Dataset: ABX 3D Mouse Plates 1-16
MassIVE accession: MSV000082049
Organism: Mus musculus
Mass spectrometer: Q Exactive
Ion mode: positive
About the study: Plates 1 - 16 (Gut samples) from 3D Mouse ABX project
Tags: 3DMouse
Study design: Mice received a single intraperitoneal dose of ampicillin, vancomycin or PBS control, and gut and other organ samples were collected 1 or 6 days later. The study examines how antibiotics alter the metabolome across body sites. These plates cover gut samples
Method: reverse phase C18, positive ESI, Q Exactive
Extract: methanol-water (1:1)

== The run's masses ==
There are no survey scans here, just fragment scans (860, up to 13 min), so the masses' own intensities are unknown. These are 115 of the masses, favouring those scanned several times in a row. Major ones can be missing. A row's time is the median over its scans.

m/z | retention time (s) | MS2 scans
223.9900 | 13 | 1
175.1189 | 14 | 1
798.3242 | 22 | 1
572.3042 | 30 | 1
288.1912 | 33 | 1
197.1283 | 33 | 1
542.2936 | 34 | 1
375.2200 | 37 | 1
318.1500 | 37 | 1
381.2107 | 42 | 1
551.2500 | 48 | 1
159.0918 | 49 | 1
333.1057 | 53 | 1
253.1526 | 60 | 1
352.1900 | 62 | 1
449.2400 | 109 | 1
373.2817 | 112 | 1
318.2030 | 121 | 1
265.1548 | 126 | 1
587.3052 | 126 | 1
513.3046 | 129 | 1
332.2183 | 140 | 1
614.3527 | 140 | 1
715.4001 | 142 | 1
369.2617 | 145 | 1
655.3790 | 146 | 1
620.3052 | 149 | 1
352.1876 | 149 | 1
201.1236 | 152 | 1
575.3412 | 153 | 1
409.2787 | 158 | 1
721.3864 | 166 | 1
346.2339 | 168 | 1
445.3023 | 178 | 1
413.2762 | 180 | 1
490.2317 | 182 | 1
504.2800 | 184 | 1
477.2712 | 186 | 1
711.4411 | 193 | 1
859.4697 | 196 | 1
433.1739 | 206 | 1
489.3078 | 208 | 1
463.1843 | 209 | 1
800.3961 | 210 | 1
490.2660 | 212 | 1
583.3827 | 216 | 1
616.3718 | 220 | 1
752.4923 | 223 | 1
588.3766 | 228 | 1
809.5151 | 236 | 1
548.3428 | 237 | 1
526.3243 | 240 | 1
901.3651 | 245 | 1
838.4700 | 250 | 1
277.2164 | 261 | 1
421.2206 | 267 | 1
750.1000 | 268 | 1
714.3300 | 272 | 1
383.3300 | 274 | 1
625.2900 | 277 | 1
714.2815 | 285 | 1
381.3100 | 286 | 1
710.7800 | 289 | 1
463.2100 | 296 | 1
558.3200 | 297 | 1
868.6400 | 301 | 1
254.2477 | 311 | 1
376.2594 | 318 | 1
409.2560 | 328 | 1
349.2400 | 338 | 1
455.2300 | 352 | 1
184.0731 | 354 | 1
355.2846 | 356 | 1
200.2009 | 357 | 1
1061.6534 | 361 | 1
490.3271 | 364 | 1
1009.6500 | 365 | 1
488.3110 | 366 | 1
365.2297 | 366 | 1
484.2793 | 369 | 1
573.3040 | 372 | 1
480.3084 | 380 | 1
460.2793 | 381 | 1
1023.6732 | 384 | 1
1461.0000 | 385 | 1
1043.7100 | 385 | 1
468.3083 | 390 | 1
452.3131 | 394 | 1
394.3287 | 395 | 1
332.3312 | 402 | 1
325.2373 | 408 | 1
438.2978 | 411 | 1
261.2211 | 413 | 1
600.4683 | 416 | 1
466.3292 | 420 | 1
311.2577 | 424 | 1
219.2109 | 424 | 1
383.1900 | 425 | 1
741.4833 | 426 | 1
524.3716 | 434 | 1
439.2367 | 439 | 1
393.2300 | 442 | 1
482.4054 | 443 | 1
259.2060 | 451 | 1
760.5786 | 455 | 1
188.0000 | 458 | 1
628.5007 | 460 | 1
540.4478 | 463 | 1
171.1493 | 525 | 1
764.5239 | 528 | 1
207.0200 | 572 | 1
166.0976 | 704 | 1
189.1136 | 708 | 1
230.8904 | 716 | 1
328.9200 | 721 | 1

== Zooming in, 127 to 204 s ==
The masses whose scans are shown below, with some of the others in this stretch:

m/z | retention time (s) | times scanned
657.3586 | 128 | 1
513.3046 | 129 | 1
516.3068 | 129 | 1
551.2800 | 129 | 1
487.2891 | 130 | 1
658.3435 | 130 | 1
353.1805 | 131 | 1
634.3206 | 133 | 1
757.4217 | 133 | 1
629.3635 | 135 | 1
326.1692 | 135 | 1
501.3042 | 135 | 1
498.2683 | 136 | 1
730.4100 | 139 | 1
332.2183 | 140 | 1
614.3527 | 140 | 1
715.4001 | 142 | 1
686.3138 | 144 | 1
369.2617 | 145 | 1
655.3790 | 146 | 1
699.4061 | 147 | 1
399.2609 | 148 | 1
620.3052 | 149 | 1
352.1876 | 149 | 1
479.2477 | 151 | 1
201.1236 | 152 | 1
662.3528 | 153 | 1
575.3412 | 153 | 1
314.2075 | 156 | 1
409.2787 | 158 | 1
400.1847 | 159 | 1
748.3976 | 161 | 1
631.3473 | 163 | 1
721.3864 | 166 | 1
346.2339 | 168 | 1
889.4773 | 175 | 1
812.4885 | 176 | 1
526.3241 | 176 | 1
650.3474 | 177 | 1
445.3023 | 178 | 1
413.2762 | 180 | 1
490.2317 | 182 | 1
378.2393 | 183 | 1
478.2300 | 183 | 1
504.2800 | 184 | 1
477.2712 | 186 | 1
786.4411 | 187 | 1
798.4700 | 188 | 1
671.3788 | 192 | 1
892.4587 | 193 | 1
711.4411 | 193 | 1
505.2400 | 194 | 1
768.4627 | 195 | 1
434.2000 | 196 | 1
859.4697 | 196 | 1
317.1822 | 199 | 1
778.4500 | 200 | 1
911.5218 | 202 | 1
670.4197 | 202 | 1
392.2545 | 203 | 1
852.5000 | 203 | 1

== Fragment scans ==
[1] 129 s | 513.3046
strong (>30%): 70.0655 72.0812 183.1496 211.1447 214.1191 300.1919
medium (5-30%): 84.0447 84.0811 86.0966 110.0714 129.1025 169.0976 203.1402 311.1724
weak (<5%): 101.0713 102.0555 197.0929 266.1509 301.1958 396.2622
C23H41N6O7+; most likely C23H40N6O7 as [M+H]+. No structure assigned. Likely class: Polypeptides.
Peaks: 311.1724 C14H23N4O4+; 300.1919 C14H26N3O4+; 214.1191 C9H16N3O3+; 211.1447 C11H19N2O2+; 203.1402 C9H19N2O3+; 183.1496 C10H19N2O+; 169.0976 C8H13N2O2+; 129.1025 C6H13N2O+; 110.0714 C5H8N3+; 86.0966 C5H12N+; 84.0811 C5H10N+; 84.0447 C4H6NO+; 72.0812 C4H10N+; 70.0655 C4H8N+

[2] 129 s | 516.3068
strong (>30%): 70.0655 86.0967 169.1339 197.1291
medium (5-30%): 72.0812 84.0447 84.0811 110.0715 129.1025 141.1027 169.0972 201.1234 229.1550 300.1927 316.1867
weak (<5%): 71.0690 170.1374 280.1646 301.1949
Tentative formulas, best first: C28H42N3O6+ 0.52. Top candidate: [M+H]+ of C28H41N3O6. Assuming C28H42N3O6+: fragment formulas: 316.1867 C14H26N3O5+, 300.1927 C14H26N3O4+, 229.1550 C11H21N2O3+, 201.1234 C9H17N2O3+, 197.1291 C10H17N2O2+, 169.1339 C9H17N2O+, 169.0972 C8H13N2O2+, 141.1027 C7H13N2O+, 129.1025 C6H13N2O+, 110.0715 C5H8N3+, 86.0967 C5H12N+, 84.0811 C5H10N+, 84.0447 C4H6NO+, 72.0812 C4H10N+, 70.0655 C4H8N+.

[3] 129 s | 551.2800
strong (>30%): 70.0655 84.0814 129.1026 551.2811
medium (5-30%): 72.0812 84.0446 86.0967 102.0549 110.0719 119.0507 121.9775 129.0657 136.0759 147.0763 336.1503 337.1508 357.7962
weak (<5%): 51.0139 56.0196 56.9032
Low-mass fragments fit 147.0763 C5H11N2O3+, 136.0759 C8H10NO+, 129.1026 C6H13N2O+, 129.0657 C5H9N2O2+, 102.0549 C4H8NO2+, 86.0967 C5H12N+, 84.0814 C5H10N+, 84.0446 C4H6NO+, 72.0812 C4H10N+, 70.0655 C4H8N+. Often a marker: 136.0759 (tyrosine immonium), 86.0967 (leucine or isoleucine immonium), 84.0814 (lysine or pipecolate immonium); isomers are possible. Tentative formulas, best first: C23H40N6NaO8+ 0.08.

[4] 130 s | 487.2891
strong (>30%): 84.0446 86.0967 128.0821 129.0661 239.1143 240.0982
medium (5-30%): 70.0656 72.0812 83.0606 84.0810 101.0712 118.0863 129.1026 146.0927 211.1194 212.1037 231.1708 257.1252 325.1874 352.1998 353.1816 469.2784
C21H39N6O7+; most likely C21H38N6O7 as [M+H]+. No structure assigned. Likely class: Polypeptides.
Peaks: 469.2784 C21H37N6O6+ (H2O lost); 353.1816 C16H25N4O5+ (C5H14N2O2 lost); 325.1874 C15H25N4O4+ (C6H14N2O3 lost); 257.1252 C10H17N4O4+; 240.0982 C10H14N3O4+; 239.1143 C10H15N4O3+; 231.1708 C11H23N2O3+; 212.1037 C9H14N3O3+; 211.1194 C9H15N4O2+; 146.0927 C5H12N3O2+; 129.1026 C6H13N2O+; 129.0661 C5H9N2O2+; 128.0821 C5H10N3O+; 118.0863 C5H12NO2+; 101.0712 C4H9N2O+; 86.0967 C5H12N+; 84.0810 C5H10N+; 84.0446 C4H6NO+; 83.0606 C4H7N2+; 72.0812 C4H10N+; 70.0656 C4H8N+

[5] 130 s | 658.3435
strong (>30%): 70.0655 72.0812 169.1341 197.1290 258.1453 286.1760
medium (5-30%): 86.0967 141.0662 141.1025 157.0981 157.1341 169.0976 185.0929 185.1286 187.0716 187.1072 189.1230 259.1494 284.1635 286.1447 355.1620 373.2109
Low-mass fragments fit 169.1341 C9H17N2O+, 169.0976 C8H13N2O2+, 157.1341 C8H17N2O+, 141.1025 C7H13N2O+, 141.0662 C6H9N2O2+, 86.0967 C5H12N+, 72.0812 C4H10N+, 70.0655 C4H8N+. Often a marker: 86.0967 (leucine or isoleucine immonium), 70.0655 (proline immonium); isomers are possible.

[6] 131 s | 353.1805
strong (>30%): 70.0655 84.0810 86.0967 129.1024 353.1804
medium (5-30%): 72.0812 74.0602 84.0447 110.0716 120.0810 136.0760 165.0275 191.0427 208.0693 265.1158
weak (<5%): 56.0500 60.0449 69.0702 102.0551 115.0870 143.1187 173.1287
Low-mass fragments fit 173.1287 C8H17N2O2+, 143.1187 C7H15N2O+, 136.0760 C8H10NO+, 129.1024 C6H13N2O+, 120.0810 C8H10N+, 115.0870 C5H11N2O+, 110.0716 C5H8N3+, 102.0551 C4H8NO2+, 86.0967 C5H12N+, 84.0810 C5H10N+, 84.0447 C4H6NO+, 74.0602 C3H8NO+, 72.0812 C4H10N+, 70.0655 C4H8N+, 69.0702 C5H9+, 60.0449 C2H6NO+, 56.0500 C3H6N+. Often a marker: 136.0760 (tyrosine immonium), 120.0810 (phenylalanine immonium), 110.0716 (histidine immonium); isomers are possible.

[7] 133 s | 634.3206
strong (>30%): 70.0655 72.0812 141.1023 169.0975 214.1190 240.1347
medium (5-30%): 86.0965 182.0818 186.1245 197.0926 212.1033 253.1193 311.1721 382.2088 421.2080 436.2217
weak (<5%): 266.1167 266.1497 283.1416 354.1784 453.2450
C29H44N7O9+; most likely C29H43N7O9 as [M+H]+. No structure assigned. Likely class: Polypeptides.
Peaks: 421.2080 C20H29N4O6+; 311.1721 C14H23N4O4+; 240.1347 C11H18N3O3+; 214.1190 C9H16N3O3+; 212.1033 C9H14N3O3+; 197.0926 C9H13N2O3+; 186.1245 C8H16N3O2+; 182.0818 C9H12NO3+; 169.0975 C8H13N2O2+; 141.1023 C7H13N2O+; 86.0965 C5H12N+; 72.0812 C4H10N+; 70.0655 C4H8N+
Ranked candidates for C29H43N7O9 [M+H]+: CC(NC(=O)C(C)NC(=O)C1CCCN1C(=O)C(CC(N)=O)NC(=O)C(N)C(C)C)C(=O)NC(Cc1ccc(O)cc1)C(=O)O (in silico) (0.17); not listed (0.83)

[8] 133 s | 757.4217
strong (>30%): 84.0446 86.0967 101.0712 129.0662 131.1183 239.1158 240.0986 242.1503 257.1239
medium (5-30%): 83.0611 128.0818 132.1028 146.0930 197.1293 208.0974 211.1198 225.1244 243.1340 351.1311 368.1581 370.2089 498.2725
Low-mass fragments fit 131.1183 C6H15N2O+, 129.0662 C5H9N2O2+, 128.0818 C5H10N3O+, 101.0712 C4H9N2O+, 86.0967 C5H12N+, 84.0446 C4H6NO+, 83.0611 C4H7N2+. Often a marker: 86.0967 (leucine or isoleucine immonium), 84.0446 (glutamate or glutamine fragment); isomers are possible.

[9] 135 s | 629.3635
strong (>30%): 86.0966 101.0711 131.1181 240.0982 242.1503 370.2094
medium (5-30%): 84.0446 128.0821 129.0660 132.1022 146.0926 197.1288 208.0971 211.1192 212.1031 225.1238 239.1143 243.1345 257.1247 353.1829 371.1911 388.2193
C27H49N8O9+; most likely C27H48N8O9 as [M+H]+. No structure assigned. Likely class: Polypeptides.
Peaks: 388.2193 C16H30N5O6+; 370.2094 C16H28N5O5+; 353.1829 C16H25N4O5+; 257.1247 C10H17N4O4+; 243.1345 C11H19N2O4+; 242.1503 C11H20N3O3+; 240.0982 C10H14N3O4+; 239.1143 C10H15N4O3+; 225.1238 C11H17N2O3+; 212.1031 C9H14N3O3+; 211.1192 C9H15N4O2+; 208.0971 C11H14NO3+; 197.1288 C10H17N2O2+; 146.0926 C5H12N3O2+; 132.1022 C6H14NO2+; 131.1181 C6H15N2O+; 129.0660 C5H9N2O2+; 128.0821 C5H10N3O+; 101.0711 C4H9N2O+; 86.0966 C5H12N+; 84.0446 C4H6NO+

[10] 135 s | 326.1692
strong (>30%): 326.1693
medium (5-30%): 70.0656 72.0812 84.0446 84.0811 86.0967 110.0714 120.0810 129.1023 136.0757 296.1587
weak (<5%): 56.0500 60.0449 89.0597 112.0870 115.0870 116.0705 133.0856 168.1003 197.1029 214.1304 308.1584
C13H25N3NaO5+; most likely C13H25N3O5 as [M+Na]+. No structure assigned. Another ion of the same compound would help confirm this.
Peaks: 326.1693 precursor; 308.1584 C13H23N3NaO4+ (H2O lost); 296.1587 C12H23N3NaO4+ (CH2O lost); 168.1003 C7H15NNaO2+ (C6H10N2O3 lost); 136.0757 C8H10NO+; 133.0856 C6H13O3+ (C7H12N3NaO2 lost); 129.1023 C6H13N2O+ (C7H12NNaO4 lost); 120.0810 C8H10N+; 116.0705 C5H10NO2+; 115.0870 C5H11N2O+; 112.0870 C5H10N3+; 110.0714 C5H8N3+; 89.0597 C4H9O2+; 86.0967 C5H12N+; 84.0811 C5H10N+; 84.0446 C4H6NO+; 72.0812 C4H10N+; 70.0656 C4H8N+; 60.0449 C2H6NO+; 56.0500 C3H6N+

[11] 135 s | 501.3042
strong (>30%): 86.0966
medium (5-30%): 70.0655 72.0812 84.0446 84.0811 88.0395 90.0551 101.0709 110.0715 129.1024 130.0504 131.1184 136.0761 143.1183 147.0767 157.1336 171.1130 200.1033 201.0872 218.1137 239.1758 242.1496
Best ion formula, uncertain: C22H41N6O7+. Likely class: Carboxylic acids and derivatives.
Peaks: 242.1496 C11H20N3O3+; 239.1758 C13H23N2O2+; 218.1137 C8H16N3O4+; 201.0872 C8H13N2O4+; 200.1033 C8H14N3O3+; 171.1130 C8H15N2O2+; 157.1336 C8H17N2O+; 147.0767 C5H11N2O3+; 143.1183 C7H15N2O+; 136.0761 C8H10NO+; 131.1184 C6H15N2O+; 130.0504 C5H8NO3+; 129.1024 C6H13N2O+; 110.0715 C5H8N3+; 101.0709 C4H9N2O+; 90.0551 C3H8NO2+; 88.0395 C3H6NO2+; 86.0966 C5H12N+; 84.0811 C5H10N+; 84.0446 C4H6NO+; 72.0812 C4H10N+; 70.0655 C4H8N+

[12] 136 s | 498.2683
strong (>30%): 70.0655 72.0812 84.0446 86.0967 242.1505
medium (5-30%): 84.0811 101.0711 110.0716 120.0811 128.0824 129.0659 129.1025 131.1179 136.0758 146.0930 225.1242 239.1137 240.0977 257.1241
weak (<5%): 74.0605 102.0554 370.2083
C21H36N7O7+; most likely C21H35N7O7 as [M+H]+. No structure assigned. Likely class: Polypeptides. A better scan would help confirm this.
Peaks: 370.2083 C16H28N5O5+ (C5H8N2O2 lost); 257.1241 C10H17N4O4+; 242.1505 C11H20N3O3+; 240.0977 C10H14N3O4+; 225.1242 C11H17N2O3+; 146.0930 C5H12N3O2+; 136.0758 C8H10NO+; 131.1179 C6H15N2O+; 129.1025 C6H13N2O+; 129.0659 C5H9N2O2+; 128.0824 C5H10N3O+; 120.0811 C8H10N+; 110.0716 C5H8N3+; 101.0711 C4H9N2O+; 86.0967 C5H12N+; 84.0811 C5H10N+; 84.0446 C4H6NO+; 74.0605 C3H8NO+; 72.0812 C4H10N+; 70.0655 C4H8N+

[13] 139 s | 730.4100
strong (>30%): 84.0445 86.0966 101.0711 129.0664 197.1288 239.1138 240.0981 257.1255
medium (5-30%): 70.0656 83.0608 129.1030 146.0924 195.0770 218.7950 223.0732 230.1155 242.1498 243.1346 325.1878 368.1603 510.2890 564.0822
Low-mass fragments fit 146.0924 C5H12N3O2+, 129.1030 C6H13N2O+, 129.0664 C5H9N2O2+, 101.0711 C4H9N2O+, 86.0966 C5H12N+, 84.0445 C4H6NO+, 83.0608 C4H7N2+, 70.0656 C4H8N+. Often a marker: 86.0966 (leucine or isoleucine immonium), 84.0445 (glutamate or glutamine fragment), 70.0656 (proline immonium); isomers are possible.

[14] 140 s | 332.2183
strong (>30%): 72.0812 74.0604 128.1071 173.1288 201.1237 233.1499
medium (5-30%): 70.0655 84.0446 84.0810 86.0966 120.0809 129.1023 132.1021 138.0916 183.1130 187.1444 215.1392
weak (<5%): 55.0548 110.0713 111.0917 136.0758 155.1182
C15H30N3O5+; most likely C15H29N3O5 as [M+H]+. No structure assigned.
Peaks: 233.1499 C10H21N2O4+ (C5H9NO lost); 215.1392 C10H19N2O3+ (C5H11NO2 lost); 201.1237 C9H17N2O3+ (C6H13NO2 lost); 187.1444 C9H19N2O2+ (C6H11NO3 lost); 183.1130 C9H15N2O2+ (C6H15NO3 lost); 173.1288 C8H17N2O2+ (C7H13NO3 lost); 155.1182 C8H15N2O+ (C7H15NO4 lost); 138.0916 C8H12NO+ (C7H18N2O4 lost); 132.1021 C6H14NO2+; 129.1023 C6H13N2O+; 128.1071 C7H14NO+; 120.0809 C8H10N+; 111.0917 C6H11N2+; 110.0713 C5H8N3+; 86.0966 C5H12N+; 84.0810 C5H10N+; 84.0446 C4H6NO+; 74.0604 C3H8NO+; 72.0812 C4H10N+; 70.0655 C4H8N+; 55.0548 C4H7+
Ranked candidates for C15H29N3O5 [M+H]+: Thr-Val-Leu, CC(C)CC(NC(=O)C(NC(=O)C(N)C(C)O)C(C)C)C(=O)O (0.20); Thr-Val-Ile, CCC(C)C(NC(=O)C(NC(=O)C(N)C(C)O)C(C)C)C(=O)O (0.14); not listed (0.66)

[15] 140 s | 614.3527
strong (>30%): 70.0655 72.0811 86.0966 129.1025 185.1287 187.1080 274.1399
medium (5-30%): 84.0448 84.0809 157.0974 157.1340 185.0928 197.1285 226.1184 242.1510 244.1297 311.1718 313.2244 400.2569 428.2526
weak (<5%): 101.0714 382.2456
C27H48N7O9+; most likely C27H47N7O9 as [M+H]+. No structure assigned. Likely class: Polypeptides.
Peaks: 400.2569 C18H34N5O5+; 313.2244 C15H29N4O3+; 311.1718 C14H23N4O4+; 274.1399 C11H20N3O5+; 244.1297 C10H18N3O4+; 242.1510 C11H20N3O3+; 226.1184 C10H16N3O3+; 197.1285 C10H17N2O2+; 187.1080 C8H15N2O3+; 185.1287 C9H17N2O2+; 185.0928 C8H13N2O3+; 157.1340 C8H17N2O+; 157.0974 C7H13N2O2+; 129.1025 C6H13N2O+; 86.0966 C5H12N+; 84.0809 C5H10N+; 84.0448 C4H6NO+; 72.0811 C4H10N+; 70.0655 C4H8N+
Ranked candidates for C27H47N7O9 [M+H]+: CC(C)CC(N)C(=O)NC(C)C(=O)NCC(=O)NC(C(=O)NC(CO)C(=O)N1CCCC1C(=O)NC(C)C(=O)O)C(C)C (in silico) (0.11); not listed (0.89)

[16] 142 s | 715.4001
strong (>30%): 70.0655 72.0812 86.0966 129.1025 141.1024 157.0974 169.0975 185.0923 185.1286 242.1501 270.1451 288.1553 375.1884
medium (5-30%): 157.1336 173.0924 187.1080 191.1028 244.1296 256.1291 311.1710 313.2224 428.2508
Best ion formula, uncertain: C31H55N8O11+.
Peaks: 313.2224 C13H27N7O2+•; 288.1553 C12H22N3O5+; 270.1451 C12H20N3O4+; 256.1291 C11H18N3O4+; 244.1296 C10H18N3O4+; 242.1501 C11H20N3O3+; 191.1028 C7H15N2O4+; 187.1080 C8H15N2O3+; 185.1286 C9H17N2O2+; 185.0923 C8H13N2O3+; 173.0924 C7H13N2O3+; 169.0975 C8H13N2O2+; 157.1336 C8H17N2O+; 157.0974 C7H13N2O2+; 141.1024 C7H13N2O+; 129.1025 C6H13N2O+; 86.0966 C5H12N+; 72.0812 C4H10N+; 70.0655 C4H8N+
Ranked candidates for C31H54N8O11 [M+H]+: CC(C)CC(N)C(=O)NC(C)C(=O)NCC(=O)NC(C(=O)NC(CO)C(=O)N1CCCC1C(=O)NC(C)C(=O)NC(C(=O)O)C(C)O)C(C)C (in silico) (0.12); not listed (0.88)

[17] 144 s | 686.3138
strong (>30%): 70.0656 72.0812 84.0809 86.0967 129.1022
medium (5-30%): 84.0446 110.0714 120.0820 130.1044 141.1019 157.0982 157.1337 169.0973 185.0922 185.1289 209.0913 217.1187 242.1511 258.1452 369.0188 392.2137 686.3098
C30H45N7NaO10+; most likely C30H45N7O10 as [M+Na]+. No structure assigned. Likely class: Polypeptides. Another ion of the same compound would help confirm this.
Peaks: 686.3098 precursor; 258.1452 C11H20N3O4+; 217.1187 C9H17N2O4+; 185.1289 C9H17N2O2+; 185.0922 C8H13N2O3+; 169.0973 C8H13N2O2+; 157.1337 C8H17N2O+; 141.1019 C7H13N2O+; 129.1022 C6H13N2O+; 110.0714 C5H8N3+; 86.0967 C5H12N+; 84.0809 C5H10N+; 84.0446 C4H6NO+; 72.0812 C4H10N+; 70.0656 C4H8N+

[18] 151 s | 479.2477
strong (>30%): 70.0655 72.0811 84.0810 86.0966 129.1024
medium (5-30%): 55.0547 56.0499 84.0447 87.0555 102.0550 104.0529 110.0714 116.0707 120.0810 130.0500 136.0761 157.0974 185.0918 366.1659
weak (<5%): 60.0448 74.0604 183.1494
C23H35N4O7+; most likely C23H34N4O7 as [M+H]+. No structure assigned. A better scan would help confirm this.
Peaks: 366.1659 C17H24N3O6+ (C6H11NO lost); 185.0918 C8H13N2O3+; 183.1494 C10H19N2O+; 157.0974 C7H13N2O2+; 136.0761 C8H10NO+; 130.0500 C5H8NO3+; 129.1024 C6H13N2O+; 120.0810 C8H10N+; 116.0707 C5H10NO2+; 110.0714 C5H8N3+; 102.0550 C4H8NO2+; 87.0555 C3H7N2O+; 86.0966 C5H12N+; 84.0810 C5H10N+; 84.0447 C4H6NO+; 74.0604 C3H8NO+; 72.0811 C4H10N+; 70.0655 C4H8N+; 56.0499 C3H6N+; 55.0547 C4H7+

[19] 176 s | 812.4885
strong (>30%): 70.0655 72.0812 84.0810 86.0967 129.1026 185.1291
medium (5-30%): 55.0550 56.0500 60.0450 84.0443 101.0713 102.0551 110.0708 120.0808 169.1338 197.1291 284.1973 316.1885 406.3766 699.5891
Low-mass fragments fit 169.1338 C9H17N2O+, 129.1026 C6H13N2O+, 120.0808 C8H10N+, 110.0708 C5H8N3+, 102.0551 C4H8NO2+, 101.0713 C4H9N2O+, 86.0967 C5H12N+, 84.0810 C5H10N+, 84.0443 C4H6NO+, 72.0812 C4H10N+, 70.0655 C4H8N+, 60.0450 C2H6NO+, 56.0500 C3H6N+. Often a marker: 86.0967 (leucine or isoleucine immonium), 84.0810 (lysine or pipecolate immonium), 84.0443 (glutamate or glutamine fragment); isomers are possible.

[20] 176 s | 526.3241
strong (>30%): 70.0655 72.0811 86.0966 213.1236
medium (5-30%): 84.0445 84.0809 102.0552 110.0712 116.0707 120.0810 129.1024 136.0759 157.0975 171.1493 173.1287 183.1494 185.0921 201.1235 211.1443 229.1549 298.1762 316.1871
C25H44N5O7+; most likely C25H43N5O7 as [M+H]+. No structure assigned. Likely class: Polypeptides. A better scan would help confirm this.
Peaks: 316.1871 C14H26N3O5+; 298.1762 C14H24N3O4+; 229.1549 C11H21N2O3+; 213.1236 C10H17N2O3+; 211.1443 C11H19N2O2+; 201.1235 C9H17N2O3+; 185.0921 C8H13N2O3+; 183.1494 C10H19N2O+; 173.1287 C8H17N2O2+; 171.1493 C9H19N2O+; 157.0975 C7H13N2O2+; 136.0759 C8H10NO+; 129.1024 C6H13N2O+; 120.0810 C8H10N+; 116.0707 C5H10NO2+; 110.0712 C5H8N3+; 102.0552 C4H8NO2+; 86.0966 C5H12N+; 84.0809 C5H10N+; 84.0445 C4H6NO+; 72.0811 C4H10N+; 70.0655 C4H8N+
Ranked candidates for C25H43N5O7 [M+H]+: CC(C)CC(N)C(=O)N1CCCC1C(=O)N1CCCC1C(=O)NC(C(=O)NC(C(=O)O)C(C)O)C(C)C (in silico) (0.10); CCC(C)C(N)C(=O)N1CCCC1C(=O)N1CCCC1C(=O)NC(C(=O)NC(C(=O)O)C(C)O)C(C)C (in silico) (0.03); not listed (0.87)

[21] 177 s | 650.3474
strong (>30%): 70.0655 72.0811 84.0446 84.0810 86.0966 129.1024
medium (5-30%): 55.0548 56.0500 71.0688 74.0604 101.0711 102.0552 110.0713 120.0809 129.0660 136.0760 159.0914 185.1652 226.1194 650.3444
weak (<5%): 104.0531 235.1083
Low-mass fragments fit 159.0914 C10H11N2+, 136.0760 C8H10NO+, 129.1024 C6H13N2O+, 129.0660 C5H9N2O2+, 120.0809 C8H10N+, 110.0713 C5H8N3+, 102.0552 C4H8NO2+, 101.0711 C4H9N2O+, 86.0966 C5H12N+, 84.0810 C5H10N+, 84.0446 C4H6NO+, 74.0604 C3H8NO+, 72.0811 C4H10N+, 70.0655 C4H8N+, 56.0500 C3H6N+, 55.0548 C4H7+. Often a marker: 136.0760 (tyrosine immonium), 120.0809 (phenylalanine immonium), 110.0713 (histidine immonium); isomers are possible.

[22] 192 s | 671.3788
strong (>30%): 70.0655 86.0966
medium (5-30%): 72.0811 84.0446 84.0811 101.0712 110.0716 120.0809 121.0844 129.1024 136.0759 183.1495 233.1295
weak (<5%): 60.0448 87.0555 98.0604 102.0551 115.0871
Low-mass fragments fit 136.0759 C8H10NO+, 129.1024 C6H13N2O+, 120.0809 C8H10N+, 110.0716 C5H8N3+, 101.0712 C4H9N2O+, 86.0966 C5H12N+, 84.0811 C5H10N+, 84.0446 C4H6NO+, 72.0811 C4H10N+, 70.0655 C4H8N+. Often a marker: 136.0759 (tyrosine immonium), 120.0809 (phenylalanine immonium), 86.0966 (leucine or isoleucine immonium); isomers are possible.

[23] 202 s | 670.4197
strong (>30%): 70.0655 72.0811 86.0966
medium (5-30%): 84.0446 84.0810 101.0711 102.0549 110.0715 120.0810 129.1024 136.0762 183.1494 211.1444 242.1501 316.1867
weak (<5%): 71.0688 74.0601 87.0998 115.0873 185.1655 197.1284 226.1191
Low-mass fragments fit 136.0762 C8H10NO+, 129.1024 C6H13N2O+, 120.0810 C8H10N+, 110.0715 C5H8N3+, 102.0549 C4H8NO2+, 101.0711 C4H9N2O+, 86.0966 C5H12N+, 84.0810 C5H10N+, 84.0446 C4H6NO+, 72.0811 C4H10N+, 70.0655 C4H8N+. Often a marker: 86.0966 (leucine or isoleucine immonium), 84.0810 (lysine or pipecolate immonium), 70.0655 (proline immonium); isomers are possible.

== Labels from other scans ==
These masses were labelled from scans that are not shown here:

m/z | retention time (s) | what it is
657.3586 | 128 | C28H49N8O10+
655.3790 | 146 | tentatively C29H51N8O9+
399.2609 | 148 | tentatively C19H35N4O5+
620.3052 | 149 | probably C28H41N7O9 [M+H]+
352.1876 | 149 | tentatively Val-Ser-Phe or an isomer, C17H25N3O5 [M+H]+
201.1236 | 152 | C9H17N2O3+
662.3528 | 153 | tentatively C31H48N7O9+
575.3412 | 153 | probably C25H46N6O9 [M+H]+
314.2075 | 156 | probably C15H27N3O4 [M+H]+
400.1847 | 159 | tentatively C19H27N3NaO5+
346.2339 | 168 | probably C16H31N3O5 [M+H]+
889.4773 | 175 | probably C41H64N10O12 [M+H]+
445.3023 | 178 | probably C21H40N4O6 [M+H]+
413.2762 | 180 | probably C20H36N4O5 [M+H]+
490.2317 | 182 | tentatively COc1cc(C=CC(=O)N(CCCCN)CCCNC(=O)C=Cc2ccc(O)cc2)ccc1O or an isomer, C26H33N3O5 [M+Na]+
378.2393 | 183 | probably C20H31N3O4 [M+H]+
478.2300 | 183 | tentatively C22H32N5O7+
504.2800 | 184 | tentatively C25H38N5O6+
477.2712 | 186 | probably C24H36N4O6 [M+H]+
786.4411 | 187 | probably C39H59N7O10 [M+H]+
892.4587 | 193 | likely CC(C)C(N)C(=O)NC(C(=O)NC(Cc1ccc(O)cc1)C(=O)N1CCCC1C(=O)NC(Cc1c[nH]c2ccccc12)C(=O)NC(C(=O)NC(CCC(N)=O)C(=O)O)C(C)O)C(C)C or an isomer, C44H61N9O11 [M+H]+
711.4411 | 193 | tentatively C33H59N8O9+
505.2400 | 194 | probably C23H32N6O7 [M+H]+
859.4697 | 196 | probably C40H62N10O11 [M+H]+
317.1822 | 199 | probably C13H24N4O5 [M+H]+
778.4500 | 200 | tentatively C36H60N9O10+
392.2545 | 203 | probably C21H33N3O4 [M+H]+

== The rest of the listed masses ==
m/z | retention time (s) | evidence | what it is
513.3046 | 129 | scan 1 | probably C23H40N6O7 [M+H]+
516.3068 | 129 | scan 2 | no label
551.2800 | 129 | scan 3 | no label
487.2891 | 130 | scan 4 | probably C21H38N6O7 [M+H]+
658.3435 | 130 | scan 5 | no label
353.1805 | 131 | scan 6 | no label
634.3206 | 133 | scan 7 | probably C29H43N7O9 [M+H]+
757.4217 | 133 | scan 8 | no label
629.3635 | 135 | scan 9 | probably C27H48N8O9 [M+H]+
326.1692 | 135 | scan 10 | probably C13H25N3O5 [M+Na]+
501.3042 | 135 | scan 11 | tentatively C22H41N6O7+
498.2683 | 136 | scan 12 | probably C21H35N7O7 [M+H]+
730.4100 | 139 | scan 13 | no label
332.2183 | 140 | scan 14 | probably C15H29N3O5 [M+H]+
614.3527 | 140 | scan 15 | probably C27H47N7O9 [M+H]+
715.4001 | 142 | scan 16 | tentatively C31H55N8O11+
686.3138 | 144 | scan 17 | probably C30H45N7O10 [M+Na]+
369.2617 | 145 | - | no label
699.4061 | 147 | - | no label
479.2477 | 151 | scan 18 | probably C23H34N4O7 [M+H]+
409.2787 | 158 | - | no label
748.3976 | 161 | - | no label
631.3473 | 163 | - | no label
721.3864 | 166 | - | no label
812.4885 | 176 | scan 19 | no label
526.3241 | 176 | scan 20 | probably C25H43N5O7 [M+H]+
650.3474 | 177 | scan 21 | no label
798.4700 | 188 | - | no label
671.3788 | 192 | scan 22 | no label
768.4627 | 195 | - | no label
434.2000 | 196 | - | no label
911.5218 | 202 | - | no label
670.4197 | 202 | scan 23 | no label
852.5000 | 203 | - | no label